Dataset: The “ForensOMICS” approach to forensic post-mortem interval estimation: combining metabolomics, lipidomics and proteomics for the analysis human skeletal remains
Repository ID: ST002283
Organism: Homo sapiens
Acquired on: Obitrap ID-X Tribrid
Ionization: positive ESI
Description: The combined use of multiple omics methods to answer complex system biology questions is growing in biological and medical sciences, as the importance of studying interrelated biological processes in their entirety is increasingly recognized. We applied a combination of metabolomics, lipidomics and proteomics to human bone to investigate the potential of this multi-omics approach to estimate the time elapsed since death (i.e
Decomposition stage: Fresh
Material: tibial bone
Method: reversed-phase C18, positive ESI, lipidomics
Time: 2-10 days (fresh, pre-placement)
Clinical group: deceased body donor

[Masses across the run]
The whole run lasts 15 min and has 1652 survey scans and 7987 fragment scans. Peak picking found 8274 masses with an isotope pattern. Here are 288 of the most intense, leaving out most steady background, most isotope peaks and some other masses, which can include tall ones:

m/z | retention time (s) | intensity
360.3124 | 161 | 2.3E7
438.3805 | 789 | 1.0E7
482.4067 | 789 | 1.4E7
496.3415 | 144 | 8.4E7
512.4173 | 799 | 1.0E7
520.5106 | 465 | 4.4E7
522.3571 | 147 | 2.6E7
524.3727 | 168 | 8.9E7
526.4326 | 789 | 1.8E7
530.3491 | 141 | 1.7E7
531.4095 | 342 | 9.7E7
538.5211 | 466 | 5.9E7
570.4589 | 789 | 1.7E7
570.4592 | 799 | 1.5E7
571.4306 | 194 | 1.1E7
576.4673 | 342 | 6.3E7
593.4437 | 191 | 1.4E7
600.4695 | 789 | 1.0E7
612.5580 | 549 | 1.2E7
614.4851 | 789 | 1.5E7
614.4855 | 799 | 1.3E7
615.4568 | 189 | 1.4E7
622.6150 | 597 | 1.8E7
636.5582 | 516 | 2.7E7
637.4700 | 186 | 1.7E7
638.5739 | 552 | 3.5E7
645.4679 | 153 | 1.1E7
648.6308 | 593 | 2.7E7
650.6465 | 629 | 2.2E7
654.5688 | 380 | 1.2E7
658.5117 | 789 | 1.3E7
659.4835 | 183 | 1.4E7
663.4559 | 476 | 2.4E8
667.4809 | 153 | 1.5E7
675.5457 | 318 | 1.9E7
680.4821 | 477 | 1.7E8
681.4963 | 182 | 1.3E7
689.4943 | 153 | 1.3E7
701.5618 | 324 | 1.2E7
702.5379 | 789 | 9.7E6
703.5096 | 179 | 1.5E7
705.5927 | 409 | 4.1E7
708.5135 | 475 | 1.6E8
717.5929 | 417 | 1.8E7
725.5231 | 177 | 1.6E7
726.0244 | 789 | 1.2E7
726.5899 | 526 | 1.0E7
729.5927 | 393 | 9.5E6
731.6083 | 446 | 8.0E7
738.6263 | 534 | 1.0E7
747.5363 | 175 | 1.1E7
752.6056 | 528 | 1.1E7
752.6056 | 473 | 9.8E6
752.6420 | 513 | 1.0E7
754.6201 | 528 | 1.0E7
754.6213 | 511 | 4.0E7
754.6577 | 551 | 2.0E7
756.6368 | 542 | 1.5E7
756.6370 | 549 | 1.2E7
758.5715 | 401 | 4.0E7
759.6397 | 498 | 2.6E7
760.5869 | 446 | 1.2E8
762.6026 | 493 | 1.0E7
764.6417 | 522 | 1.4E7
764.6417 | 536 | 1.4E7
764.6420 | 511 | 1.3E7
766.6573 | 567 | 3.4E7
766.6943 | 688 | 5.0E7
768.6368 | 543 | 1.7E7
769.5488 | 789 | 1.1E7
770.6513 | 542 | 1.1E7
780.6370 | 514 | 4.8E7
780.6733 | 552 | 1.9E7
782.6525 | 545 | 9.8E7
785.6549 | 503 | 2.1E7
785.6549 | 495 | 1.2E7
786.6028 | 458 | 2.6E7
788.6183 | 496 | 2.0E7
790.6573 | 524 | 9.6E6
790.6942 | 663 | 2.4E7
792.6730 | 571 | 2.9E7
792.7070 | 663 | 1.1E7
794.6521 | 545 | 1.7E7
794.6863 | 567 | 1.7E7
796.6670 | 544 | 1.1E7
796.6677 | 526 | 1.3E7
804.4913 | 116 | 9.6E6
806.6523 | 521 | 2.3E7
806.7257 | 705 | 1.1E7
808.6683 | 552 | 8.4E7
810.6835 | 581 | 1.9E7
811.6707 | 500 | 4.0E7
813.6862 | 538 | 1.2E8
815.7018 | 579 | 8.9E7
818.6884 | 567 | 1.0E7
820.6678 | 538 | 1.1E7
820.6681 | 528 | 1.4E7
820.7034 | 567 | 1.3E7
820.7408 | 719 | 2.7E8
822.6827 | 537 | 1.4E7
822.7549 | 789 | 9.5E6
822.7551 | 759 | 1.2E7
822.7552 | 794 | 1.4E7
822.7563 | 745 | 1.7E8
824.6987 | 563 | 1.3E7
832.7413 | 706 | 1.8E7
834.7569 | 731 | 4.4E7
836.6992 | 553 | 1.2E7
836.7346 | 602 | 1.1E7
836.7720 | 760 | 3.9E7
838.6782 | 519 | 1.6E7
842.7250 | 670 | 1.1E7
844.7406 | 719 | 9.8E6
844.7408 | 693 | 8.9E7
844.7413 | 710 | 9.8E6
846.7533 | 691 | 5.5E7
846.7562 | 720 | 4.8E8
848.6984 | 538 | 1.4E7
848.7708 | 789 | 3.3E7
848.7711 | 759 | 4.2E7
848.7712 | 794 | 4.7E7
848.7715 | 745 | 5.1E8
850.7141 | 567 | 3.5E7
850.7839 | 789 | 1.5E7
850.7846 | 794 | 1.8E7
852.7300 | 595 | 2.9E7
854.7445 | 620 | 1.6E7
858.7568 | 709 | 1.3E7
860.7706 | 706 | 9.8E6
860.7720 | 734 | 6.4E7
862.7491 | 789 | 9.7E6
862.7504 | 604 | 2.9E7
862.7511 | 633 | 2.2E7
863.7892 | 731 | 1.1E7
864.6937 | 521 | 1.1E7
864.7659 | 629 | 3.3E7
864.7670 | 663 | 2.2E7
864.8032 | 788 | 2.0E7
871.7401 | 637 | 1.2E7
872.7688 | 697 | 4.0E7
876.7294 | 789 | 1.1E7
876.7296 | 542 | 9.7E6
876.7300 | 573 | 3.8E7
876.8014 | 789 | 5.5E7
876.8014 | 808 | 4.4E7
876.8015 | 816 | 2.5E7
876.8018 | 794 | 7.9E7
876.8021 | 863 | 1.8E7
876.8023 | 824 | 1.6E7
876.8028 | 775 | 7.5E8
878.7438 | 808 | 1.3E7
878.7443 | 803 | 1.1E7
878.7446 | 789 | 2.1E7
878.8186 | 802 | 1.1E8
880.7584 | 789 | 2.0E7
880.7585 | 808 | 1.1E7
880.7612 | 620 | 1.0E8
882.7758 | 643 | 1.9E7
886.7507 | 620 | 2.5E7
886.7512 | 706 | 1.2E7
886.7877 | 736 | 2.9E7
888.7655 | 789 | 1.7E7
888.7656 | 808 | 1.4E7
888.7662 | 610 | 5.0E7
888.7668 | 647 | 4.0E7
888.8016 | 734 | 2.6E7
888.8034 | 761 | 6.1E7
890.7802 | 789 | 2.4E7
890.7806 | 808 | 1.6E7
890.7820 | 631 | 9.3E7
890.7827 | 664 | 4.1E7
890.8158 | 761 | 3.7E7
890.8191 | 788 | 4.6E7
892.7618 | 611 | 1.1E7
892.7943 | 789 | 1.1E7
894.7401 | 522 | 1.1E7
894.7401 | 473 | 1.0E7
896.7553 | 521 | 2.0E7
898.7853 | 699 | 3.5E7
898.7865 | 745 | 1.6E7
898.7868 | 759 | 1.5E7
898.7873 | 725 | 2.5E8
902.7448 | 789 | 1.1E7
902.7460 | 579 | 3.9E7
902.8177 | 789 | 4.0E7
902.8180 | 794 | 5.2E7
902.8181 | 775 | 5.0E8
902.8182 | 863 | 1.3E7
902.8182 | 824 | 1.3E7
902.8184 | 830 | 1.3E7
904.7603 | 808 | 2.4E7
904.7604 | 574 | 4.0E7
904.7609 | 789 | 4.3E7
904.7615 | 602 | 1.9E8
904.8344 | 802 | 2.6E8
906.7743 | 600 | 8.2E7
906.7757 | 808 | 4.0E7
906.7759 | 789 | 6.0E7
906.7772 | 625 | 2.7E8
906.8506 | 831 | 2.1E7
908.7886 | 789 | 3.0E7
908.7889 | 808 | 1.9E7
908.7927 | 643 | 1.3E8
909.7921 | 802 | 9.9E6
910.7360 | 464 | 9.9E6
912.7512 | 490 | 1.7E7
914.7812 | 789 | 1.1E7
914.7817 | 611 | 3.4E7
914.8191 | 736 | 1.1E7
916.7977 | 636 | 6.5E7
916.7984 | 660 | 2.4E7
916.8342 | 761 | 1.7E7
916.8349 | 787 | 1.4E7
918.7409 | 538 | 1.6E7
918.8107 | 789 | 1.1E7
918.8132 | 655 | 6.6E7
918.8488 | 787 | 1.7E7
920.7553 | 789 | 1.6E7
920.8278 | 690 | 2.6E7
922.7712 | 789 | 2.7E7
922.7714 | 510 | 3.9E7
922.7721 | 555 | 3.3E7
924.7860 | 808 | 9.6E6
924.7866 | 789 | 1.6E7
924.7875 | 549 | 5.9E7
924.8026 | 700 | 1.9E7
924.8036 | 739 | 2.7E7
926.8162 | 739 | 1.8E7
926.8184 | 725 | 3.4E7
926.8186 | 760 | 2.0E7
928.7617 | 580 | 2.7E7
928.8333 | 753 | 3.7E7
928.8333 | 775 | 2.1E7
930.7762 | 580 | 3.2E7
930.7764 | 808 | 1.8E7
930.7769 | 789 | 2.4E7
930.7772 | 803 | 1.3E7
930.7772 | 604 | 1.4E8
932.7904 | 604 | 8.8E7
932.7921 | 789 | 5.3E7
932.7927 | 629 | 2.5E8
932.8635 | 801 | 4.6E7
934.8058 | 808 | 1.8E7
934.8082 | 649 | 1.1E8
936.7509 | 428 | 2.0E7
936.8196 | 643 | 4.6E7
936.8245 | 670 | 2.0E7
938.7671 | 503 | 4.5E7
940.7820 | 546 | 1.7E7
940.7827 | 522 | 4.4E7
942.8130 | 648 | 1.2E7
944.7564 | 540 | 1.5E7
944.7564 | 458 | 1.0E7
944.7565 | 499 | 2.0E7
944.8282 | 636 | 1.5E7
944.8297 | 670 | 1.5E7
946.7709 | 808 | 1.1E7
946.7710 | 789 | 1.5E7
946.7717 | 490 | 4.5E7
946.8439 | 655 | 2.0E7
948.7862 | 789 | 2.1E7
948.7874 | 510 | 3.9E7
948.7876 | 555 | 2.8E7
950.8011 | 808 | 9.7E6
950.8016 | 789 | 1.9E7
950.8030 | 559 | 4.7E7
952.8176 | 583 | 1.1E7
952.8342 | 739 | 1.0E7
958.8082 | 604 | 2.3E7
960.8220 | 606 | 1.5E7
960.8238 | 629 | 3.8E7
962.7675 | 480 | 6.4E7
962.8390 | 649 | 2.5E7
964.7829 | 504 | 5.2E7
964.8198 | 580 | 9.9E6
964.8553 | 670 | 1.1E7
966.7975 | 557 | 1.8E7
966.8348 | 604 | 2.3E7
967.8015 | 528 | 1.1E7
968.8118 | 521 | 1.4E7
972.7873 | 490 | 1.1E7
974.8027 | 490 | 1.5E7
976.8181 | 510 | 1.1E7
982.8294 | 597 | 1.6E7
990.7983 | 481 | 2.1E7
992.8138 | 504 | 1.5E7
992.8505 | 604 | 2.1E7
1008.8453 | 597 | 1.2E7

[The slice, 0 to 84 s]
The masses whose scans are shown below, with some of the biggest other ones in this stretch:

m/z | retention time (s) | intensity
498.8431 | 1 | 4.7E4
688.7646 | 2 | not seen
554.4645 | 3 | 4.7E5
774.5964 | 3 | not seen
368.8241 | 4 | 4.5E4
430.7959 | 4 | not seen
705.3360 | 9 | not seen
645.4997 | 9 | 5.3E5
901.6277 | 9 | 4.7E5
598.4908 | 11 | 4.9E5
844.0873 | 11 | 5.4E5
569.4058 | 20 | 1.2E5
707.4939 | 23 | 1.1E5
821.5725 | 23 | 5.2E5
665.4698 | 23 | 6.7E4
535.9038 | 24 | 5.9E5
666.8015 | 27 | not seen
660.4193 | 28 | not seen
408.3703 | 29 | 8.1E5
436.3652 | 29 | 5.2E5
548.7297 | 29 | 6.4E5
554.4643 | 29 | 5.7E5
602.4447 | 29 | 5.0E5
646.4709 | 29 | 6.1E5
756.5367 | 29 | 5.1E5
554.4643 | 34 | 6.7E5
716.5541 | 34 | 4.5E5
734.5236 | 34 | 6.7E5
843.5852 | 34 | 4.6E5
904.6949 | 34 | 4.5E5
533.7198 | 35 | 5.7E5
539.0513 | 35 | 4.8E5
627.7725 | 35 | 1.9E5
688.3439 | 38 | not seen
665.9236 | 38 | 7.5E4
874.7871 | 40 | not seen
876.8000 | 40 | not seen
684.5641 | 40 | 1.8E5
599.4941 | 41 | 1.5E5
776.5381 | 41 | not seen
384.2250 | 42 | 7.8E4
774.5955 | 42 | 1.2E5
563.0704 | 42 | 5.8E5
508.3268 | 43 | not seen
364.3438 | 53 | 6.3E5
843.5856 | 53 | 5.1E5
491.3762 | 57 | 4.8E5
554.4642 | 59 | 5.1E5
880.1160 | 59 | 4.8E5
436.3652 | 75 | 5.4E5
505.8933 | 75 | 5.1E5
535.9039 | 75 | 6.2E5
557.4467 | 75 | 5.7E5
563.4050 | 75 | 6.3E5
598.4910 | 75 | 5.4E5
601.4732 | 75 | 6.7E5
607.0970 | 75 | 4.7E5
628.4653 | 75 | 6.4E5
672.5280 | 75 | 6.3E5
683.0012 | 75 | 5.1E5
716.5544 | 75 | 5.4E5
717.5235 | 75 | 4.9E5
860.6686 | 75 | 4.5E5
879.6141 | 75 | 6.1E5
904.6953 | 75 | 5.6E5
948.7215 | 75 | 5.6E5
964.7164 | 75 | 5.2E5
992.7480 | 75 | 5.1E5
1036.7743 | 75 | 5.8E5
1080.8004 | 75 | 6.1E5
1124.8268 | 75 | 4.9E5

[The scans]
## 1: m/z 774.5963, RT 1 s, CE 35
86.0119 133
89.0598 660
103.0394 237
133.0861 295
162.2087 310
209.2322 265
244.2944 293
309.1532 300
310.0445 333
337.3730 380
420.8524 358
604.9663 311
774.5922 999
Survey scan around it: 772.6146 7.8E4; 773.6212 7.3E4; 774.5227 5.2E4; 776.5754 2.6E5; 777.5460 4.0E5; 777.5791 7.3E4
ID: Best ion formula, uncertain: C39H84NO13+. This scan alone may not settle the call.

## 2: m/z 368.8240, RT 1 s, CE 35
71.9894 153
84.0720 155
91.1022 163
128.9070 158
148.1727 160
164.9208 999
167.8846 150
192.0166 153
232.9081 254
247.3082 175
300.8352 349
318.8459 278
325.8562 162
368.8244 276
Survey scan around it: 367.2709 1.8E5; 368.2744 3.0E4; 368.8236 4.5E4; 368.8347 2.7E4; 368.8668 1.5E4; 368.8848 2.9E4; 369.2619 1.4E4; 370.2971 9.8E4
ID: Likely inorganic or metal-containing ion. The spectrum may be mixed.

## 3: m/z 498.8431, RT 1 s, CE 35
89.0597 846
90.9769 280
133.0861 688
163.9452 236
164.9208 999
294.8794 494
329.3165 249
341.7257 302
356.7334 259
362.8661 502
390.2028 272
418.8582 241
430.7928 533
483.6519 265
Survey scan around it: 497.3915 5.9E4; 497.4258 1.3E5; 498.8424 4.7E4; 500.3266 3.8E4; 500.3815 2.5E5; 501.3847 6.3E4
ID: Likely inorganic or metal-containing ion.

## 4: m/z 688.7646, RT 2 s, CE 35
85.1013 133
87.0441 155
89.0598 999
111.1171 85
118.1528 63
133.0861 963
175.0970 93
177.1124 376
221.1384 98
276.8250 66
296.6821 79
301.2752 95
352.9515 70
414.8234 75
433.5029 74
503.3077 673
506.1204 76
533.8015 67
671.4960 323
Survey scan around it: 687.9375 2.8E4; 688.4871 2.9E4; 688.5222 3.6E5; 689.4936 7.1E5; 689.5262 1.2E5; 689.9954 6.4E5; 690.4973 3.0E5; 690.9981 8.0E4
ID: Fragments with one fitting formula: 133.0861 C6H13O3+, 111.1171 C8H15+, 89.0598 C4H9O2+, 87.0441 C4H7O2+, 85.1013 C6H13+. Possible markers: 133.0861 (polyethylene glycol unit), 89.0598 (polyethylene glycol unit). No confident formula. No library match.

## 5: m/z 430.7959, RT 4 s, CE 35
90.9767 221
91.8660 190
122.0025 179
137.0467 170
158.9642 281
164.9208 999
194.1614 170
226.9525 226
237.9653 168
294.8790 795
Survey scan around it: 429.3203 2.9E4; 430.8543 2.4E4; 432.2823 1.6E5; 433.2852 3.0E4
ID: Likely inorganic or metal-containing ion.

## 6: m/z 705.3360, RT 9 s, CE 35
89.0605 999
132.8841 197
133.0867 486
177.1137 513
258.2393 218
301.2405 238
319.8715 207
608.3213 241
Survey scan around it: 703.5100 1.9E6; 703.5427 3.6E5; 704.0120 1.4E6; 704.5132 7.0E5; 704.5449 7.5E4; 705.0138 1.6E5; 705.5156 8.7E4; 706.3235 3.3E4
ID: Fragments with one fitting formula: 133.0867 C6H13O3+, 89.0605 C4H9O2+. Possible markers: 133.0867 (polyethylene glycol unit), 89.0605 (polyethylene glycol unit). No confident formula. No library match.

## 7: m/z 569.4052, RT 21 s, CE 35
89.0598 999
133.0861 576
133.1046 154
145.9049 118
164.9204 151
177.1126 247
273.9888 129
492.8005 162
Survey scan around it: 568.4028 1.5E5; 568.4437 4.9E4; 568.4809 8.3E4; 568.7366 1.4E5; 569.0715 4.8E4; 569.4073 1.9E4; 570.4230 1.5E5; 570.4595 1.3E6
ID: Best ion formula, uncertain: C32H57O8+. The spectrum may be mixed.
Ranked candidates for C32H56O8 [M+H]+:
0.07 CC(CCC(=O)OCCOCCOCCOCCO)C1CCC2C3CC(O)C4CC(O)CCC4(C)C3CCC12C
0.04 CC(CCC(=O)OCCOCCOCCOCCO)C1CCC2C3C(O)CC4CC(O)CCC4(C)C3CCC12C
0.89 other

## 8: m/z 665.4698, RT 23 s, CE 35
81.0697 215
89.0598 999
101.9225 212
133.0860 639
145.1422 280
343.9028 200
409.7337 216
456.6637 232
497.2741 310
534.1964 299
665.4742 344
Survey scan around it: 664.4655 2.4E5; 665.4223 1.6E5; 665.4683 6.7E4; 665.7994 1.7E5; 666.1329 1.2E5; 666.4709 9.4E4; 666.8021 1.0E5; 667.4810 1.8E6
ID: Fragments with one fitting formula: 133.0860 C6H13O3+, 89.0598 C4H9O2+, 81.0697 C6H9+. Possible markers: 133.0860 (polyethylene glycol unit), 89.0598 (polyethylene glycol unit). No confident formula. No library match. The spectrum may be mixed.

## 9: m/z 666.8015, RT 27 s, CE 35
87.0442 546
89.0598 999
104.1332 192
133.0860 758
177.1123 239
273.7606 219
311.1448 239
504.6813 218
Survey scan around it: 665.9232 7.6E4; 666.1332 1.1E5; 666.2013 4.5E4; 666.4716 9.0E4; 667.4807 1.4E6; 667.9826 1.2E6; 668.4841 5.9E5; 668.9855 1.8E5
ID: Fragments with one fitting formula: 133.0860 C6H13O3+, 89.0598 C4H9O2+, 87.0442 C4H7O2+. Possible markers: 133.0860 (polyethylene glycol unit), 89.0598 (polyethylene glycol unit). No confident formula. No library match.

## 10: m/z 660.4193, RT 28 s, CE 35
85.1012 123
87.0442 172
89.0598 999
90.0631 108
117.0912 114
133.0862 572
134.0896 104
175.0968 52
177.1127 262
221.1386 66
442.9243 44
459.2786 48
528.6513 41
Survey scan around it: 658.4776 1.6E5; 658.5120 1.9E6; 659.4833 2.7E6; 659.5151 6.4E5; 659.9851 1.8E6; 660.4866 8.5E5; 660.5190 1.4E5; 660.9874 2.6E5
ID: Best ion formula, uncertain: C30H62NO14+.
Assigned peaks:
m/z 459.2786 C20H43O11+
m/z 221.1386 C10H21O5+
m/z 177.1127 C8H17O4+
m/z 175.0968 C8H15O4+
m/z 133.0862 C6H13O3+
m/z 117.0912 C6H13O2+
m/z 89.0598 C4H9O2+
m/z 87.0442 C4H7O2+
m/z 85.1012 C6H13+

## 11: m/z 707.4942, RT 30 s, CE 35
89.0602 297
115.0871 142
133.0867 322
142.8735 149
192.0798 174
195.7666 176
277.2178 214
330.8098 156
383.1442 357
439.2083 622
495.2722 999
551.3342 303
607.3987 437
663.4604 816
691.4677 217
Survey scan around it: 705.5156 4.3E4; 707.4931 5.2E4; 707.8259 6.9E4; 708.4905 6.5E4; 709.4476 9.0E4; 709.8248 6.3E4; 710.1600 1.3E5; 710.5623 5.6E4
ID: Fragments with one fitting formula: 133.0867 C6H13O3+, 115.0871 C5H11N2O+, 89.0602 C4H9O2+. Possible markers: 133.0867 (polyethylene glycol unit), 89.0602 (polyethylene glycol unit). No confident formula. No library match. The spectrum may be mixed.

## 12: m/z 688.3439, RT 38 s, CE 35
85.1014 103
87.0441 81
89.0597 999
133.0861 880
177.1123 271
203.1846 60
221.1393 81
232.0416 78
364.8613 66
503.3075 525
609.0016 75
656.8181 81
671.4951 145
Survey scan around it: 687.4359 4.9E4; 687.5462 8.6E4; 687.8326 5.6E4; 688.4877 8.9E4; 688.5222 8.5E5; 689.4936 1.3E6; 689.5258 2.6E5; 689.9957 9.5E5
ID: Fragments with one fitting formula: 133.0861 C6H13O3+, 89.0597 C4H9O2+, 87.0441 C4H7O2+, 85.1014 C6H13+. Possible markers: 133.0861 (polyethylene glycol unit), 89.0597 (polyethylene glycol unit). No confident formula. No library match.

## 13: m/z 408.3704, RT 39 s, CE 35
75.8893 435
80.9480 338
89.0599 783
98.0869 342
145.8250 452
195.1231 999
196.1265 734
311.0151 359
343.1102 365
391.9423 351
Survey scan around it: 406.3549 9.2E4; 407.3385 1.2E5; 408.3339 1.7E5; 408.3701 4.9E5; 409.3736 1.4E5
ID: Best ion formula, uncertain: C22H50NO5+. This scan alone may not settle the call. Some main peaks are unassigned, so the spectrum may be mixed.

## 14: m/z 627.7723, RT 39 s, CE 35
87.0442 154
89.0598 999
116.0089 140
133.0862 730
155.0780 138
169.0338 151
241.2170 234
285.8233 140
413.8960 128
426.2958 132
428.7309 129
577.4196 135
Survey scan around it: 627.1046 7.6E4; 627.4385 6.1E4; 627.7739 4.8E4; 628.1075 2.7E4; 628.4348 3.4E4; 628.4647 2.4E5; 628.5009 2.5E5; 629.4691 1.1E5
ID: Fragments with one fitting formula: 133.0862 C6H13O3+, 89.0598 C4H9O2+, 87.0442 C4H7O2+. Possible markers: 133.0862 (polyethylene glycol unit), 89.0598 (polyethylene glycol unit). No confident formula. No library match. The spectrum may be mixed.

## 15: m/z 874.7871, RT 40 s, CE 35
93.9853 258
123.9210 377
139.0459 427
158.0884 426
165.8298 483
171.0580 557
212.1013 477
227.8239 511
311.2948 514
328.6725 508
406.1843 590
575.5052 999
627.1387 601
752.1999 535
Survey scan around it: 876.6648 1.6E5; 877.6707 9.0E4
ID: Best ion formula, uncertain: C55H104NO6+.

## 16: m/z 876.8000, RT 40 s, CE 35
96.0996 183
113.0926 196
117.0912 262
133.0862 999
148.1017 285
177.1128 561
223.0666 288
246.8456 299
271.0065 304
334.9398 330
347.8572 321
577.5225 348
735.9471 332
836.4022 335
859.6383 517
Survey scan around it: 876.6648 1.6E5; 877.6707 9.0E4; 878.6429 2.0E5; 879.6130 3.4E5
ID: Ion formula C55H106NO6+; adduct and structure open. This scan alone may not settle the call.

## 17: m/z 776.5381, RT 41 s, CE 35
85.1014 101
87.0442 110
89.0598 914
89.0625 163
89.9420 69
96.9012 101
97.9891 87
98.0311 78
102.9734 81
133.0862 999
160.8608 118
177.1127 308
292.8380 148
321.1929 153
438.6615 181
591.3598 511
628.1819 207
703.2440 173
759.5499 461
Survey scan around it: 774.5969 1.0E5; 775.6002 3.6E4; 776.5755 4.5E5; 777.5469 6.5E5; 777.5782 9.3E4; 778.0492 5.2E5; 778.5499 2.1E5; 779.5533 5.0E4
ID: Fragments with one fitting formula: 133.0862 C6H13O3+, 89.0598 C4H9O2+, 87.0442 C4H7O2+, 85.1014 C6H13+. Possible markers: 133.0862 (polyethylene glycol unit), 89.0598 (polyethylene glycol unit). No confident formula. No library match.

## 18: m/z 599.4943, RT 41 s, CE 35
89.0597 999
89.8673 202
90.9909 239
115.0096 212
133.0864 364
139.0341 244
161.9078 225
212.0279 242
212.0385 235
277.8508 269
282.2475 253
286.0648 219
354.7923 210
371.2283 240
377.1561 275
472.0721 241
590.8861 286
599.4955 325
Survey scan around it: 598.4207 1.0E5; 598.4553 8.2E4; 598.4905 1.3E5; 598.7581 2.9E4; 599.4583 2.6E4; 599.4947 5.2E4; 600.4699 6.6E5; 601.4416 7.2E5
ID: Fragments with one fitting formula: 133.0864 C6H13O3+, 89.0597 C4H9O2+. Possible markers: 133.0864 (polyethylene glycol unit), 89.0597 (polyethylene glycol unit). No confident formula. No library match.

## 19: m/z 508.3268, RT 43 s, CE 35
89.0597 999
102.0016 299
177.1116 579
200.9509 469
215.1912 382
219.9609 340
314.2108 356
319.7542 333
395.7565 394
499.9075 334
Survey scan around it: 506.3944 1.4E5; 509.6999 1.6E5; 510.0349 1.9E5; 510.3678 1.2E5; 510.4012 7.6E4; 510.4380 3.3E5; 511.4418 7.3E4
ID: Best ion formula, uncertain: C28H46NO7+. This scan alone may not settle the call. Some main peaks are unassigned, so the spectrum may be mixed.

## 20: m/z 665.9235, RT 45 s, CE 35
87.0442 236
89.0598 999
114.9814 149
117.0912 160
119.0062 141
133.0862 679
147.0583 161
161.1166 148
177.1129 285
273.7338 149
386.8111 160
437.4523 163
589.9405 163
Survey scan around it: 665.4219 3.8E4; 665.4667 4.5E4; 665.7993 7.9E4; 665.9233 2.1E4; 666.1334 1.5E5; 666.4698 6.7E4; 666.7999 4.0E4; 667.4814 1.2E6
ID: Fragments with one fitting formula: 133.0862 C6H13O3+, 117.0912 C6H13O2+, 89.0598 C4H9O2+, 87.0442 C4H7O2+. Possible markers: 133.0862 (polyethylene glycol unit), 89.0598 (polyethylene glycol unit). No confident formula. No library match. The spectrum may be mixed.

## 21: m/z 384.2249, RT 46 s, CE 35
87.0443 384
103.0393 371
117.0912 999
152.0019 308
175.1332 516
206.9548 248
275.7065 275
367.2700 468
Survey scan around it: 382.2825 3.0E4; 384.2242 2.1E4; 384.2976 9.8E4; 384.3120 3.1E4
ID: Best ion formula, uncertain: C16H34NO9+. The spectrum may be mixed.
Assigned peaks:
m/z 175.1332 C9H19O3+
m/z 117.0912 C6H13O2+
m/z 103.0393 C4H7O3+
m/z 87.0443 C4H7O2+

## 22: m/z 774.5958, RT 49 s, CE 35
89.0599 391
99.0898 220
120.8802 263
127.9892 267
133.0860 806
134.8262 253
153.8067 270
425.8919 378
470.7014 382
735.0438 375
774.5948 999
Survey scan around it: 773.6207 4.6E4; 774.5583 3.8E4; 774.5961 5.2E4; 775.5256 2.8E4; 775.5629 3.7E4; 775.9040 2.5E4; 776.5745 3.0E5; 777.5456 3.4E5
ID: Best ion formula, uncertain: C39H84NO13+.

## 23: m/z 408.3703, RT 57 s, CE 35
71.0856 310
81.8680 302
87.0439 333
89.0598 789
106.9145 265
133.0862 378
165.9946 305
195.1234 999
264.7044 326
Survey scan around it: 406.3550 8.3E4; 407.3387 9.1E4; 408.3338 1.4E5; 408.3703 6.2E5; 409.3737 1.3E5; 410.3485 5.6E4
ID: Likely formula C22H46O5 ([M+NH4]+, ion C22H50NO5+). Likely class: Organooxygen compounds. This scan alone may not settle the call.
Ranked candidates for C22H46O5 [M+NH4]+:
0.24 2-[2-[2-(2-tetradecoxyethoxy)ethoxy]ethoxy]ethanol, CCCCCCCCCCCCCCOCCOCCOCCOCCO
0.76 other
Assigned peaks:
m/z 195.1234 C8H19O5+
m/z 87.0439 C4H7O2+
m/z 71.0856 C5H11+

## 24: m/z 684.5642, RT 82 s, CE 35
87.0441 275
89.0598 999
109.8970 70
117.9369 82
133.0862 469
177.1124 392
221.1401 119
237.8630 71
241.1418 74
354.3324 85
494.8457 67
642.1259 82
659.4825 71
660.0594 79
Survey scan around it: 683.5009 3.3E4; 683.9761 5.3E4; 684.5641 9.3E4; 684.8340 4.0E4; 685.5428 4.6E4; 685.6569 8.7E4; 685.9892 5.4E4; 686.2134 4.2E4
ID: [M+NH4]+ of C36H74O10; a weak lead is CCCCCCCCCCCCCCCCCCOCCOCCOCCOCCOCCOCCOCCOCCOCCO or something close to it. Likely class: Organooxygen compounds. The spectrum may be mixed.
Ranked candidates for C36H74O10 [M+NH4]+:
0.39 CCCCCCCCCCCCCCCCCCOCCOCCOCCOCCOCCOCCOCCOCCOCCO
0.61 other
Assigned peaks:
m/z 87.0441 C4H7O2+

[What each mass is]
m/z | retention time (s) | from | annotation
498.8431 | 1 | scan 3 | probably an inorganic or metal-containing ion
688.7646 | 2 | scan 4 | unlabelled
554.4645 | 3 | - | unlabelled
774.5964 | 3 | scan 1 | tentatively C39H84NO13+ (not in the survey scan, so doubtful)
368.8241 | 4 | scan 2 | probably an inorganic or metal-containing ion
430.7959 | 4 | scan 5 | probably an inorganic or metal-containing ion (not in the survey scan, so doubtful)
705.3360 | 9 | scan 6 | unlabelled
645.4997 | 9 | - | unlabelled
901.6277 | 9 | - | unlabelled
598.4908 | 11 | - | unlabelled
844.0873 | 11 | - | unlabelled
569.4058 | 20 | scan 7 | tentatively C32H57O8+ (the spectrum may be mixed)
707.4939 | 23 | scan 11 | unlabelled
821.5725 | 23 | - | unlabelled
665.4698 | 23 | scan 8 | unlabelled
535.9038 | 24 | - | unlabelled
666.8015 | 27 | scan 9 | unlabelled
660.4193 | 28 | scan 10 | tentatively C30H62NO14+ (not in the survey scan, so doubtful)
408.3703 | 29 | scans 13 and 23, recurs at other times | probably C22H46O5 [M+NH4]+ (perhaps background, or a peak's tail)
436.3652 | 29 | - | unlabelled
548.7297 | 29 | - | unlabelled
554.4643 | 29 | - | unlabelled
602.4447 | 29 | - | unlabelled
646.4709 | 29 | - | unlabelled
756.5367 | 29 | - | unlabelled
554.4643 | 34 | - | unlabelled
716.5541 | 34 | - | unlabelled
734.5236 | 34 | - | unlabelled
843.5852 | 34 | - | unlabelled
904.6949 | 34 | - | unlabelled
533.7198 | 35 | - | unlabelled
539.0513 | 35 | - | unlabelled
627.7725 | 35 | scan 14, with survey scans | probably an isotope peak of 627.1039
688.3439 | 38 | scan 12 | unlabelled
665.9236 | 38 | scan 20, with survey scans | probably an isotope peak of 665.4225
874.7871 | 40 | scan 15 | tentatively C55H104NO6+ (not in the survey scan, so doubtful)
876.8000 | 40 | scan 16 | probably C55H106NO6+ (not in the survey scan, so doubtful)
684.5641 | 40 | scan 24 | tentatively CCCCCCCCCCCCCCCCCCOCCOCCOCCOCCOCCOCCOCCOCCOCCO or an isomer, C36H74O10 [M+NH4]+ (the spectrum may be mixed), usually a lab contaminant
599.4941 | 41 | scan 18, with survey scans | probably an isotope peak of 598.4908
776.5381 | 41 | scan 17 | unlabelled
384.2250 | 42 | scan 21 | tentatively C16H34NO9+ (the spectrum may be mixed)
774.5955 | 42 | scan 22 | tentatively C39H84NO13+
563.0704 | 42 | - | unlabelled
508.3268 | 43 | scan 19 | tentatively C28H46NO7+ (the spectrum may be mixed) (not in the survey scan, so doubtful)
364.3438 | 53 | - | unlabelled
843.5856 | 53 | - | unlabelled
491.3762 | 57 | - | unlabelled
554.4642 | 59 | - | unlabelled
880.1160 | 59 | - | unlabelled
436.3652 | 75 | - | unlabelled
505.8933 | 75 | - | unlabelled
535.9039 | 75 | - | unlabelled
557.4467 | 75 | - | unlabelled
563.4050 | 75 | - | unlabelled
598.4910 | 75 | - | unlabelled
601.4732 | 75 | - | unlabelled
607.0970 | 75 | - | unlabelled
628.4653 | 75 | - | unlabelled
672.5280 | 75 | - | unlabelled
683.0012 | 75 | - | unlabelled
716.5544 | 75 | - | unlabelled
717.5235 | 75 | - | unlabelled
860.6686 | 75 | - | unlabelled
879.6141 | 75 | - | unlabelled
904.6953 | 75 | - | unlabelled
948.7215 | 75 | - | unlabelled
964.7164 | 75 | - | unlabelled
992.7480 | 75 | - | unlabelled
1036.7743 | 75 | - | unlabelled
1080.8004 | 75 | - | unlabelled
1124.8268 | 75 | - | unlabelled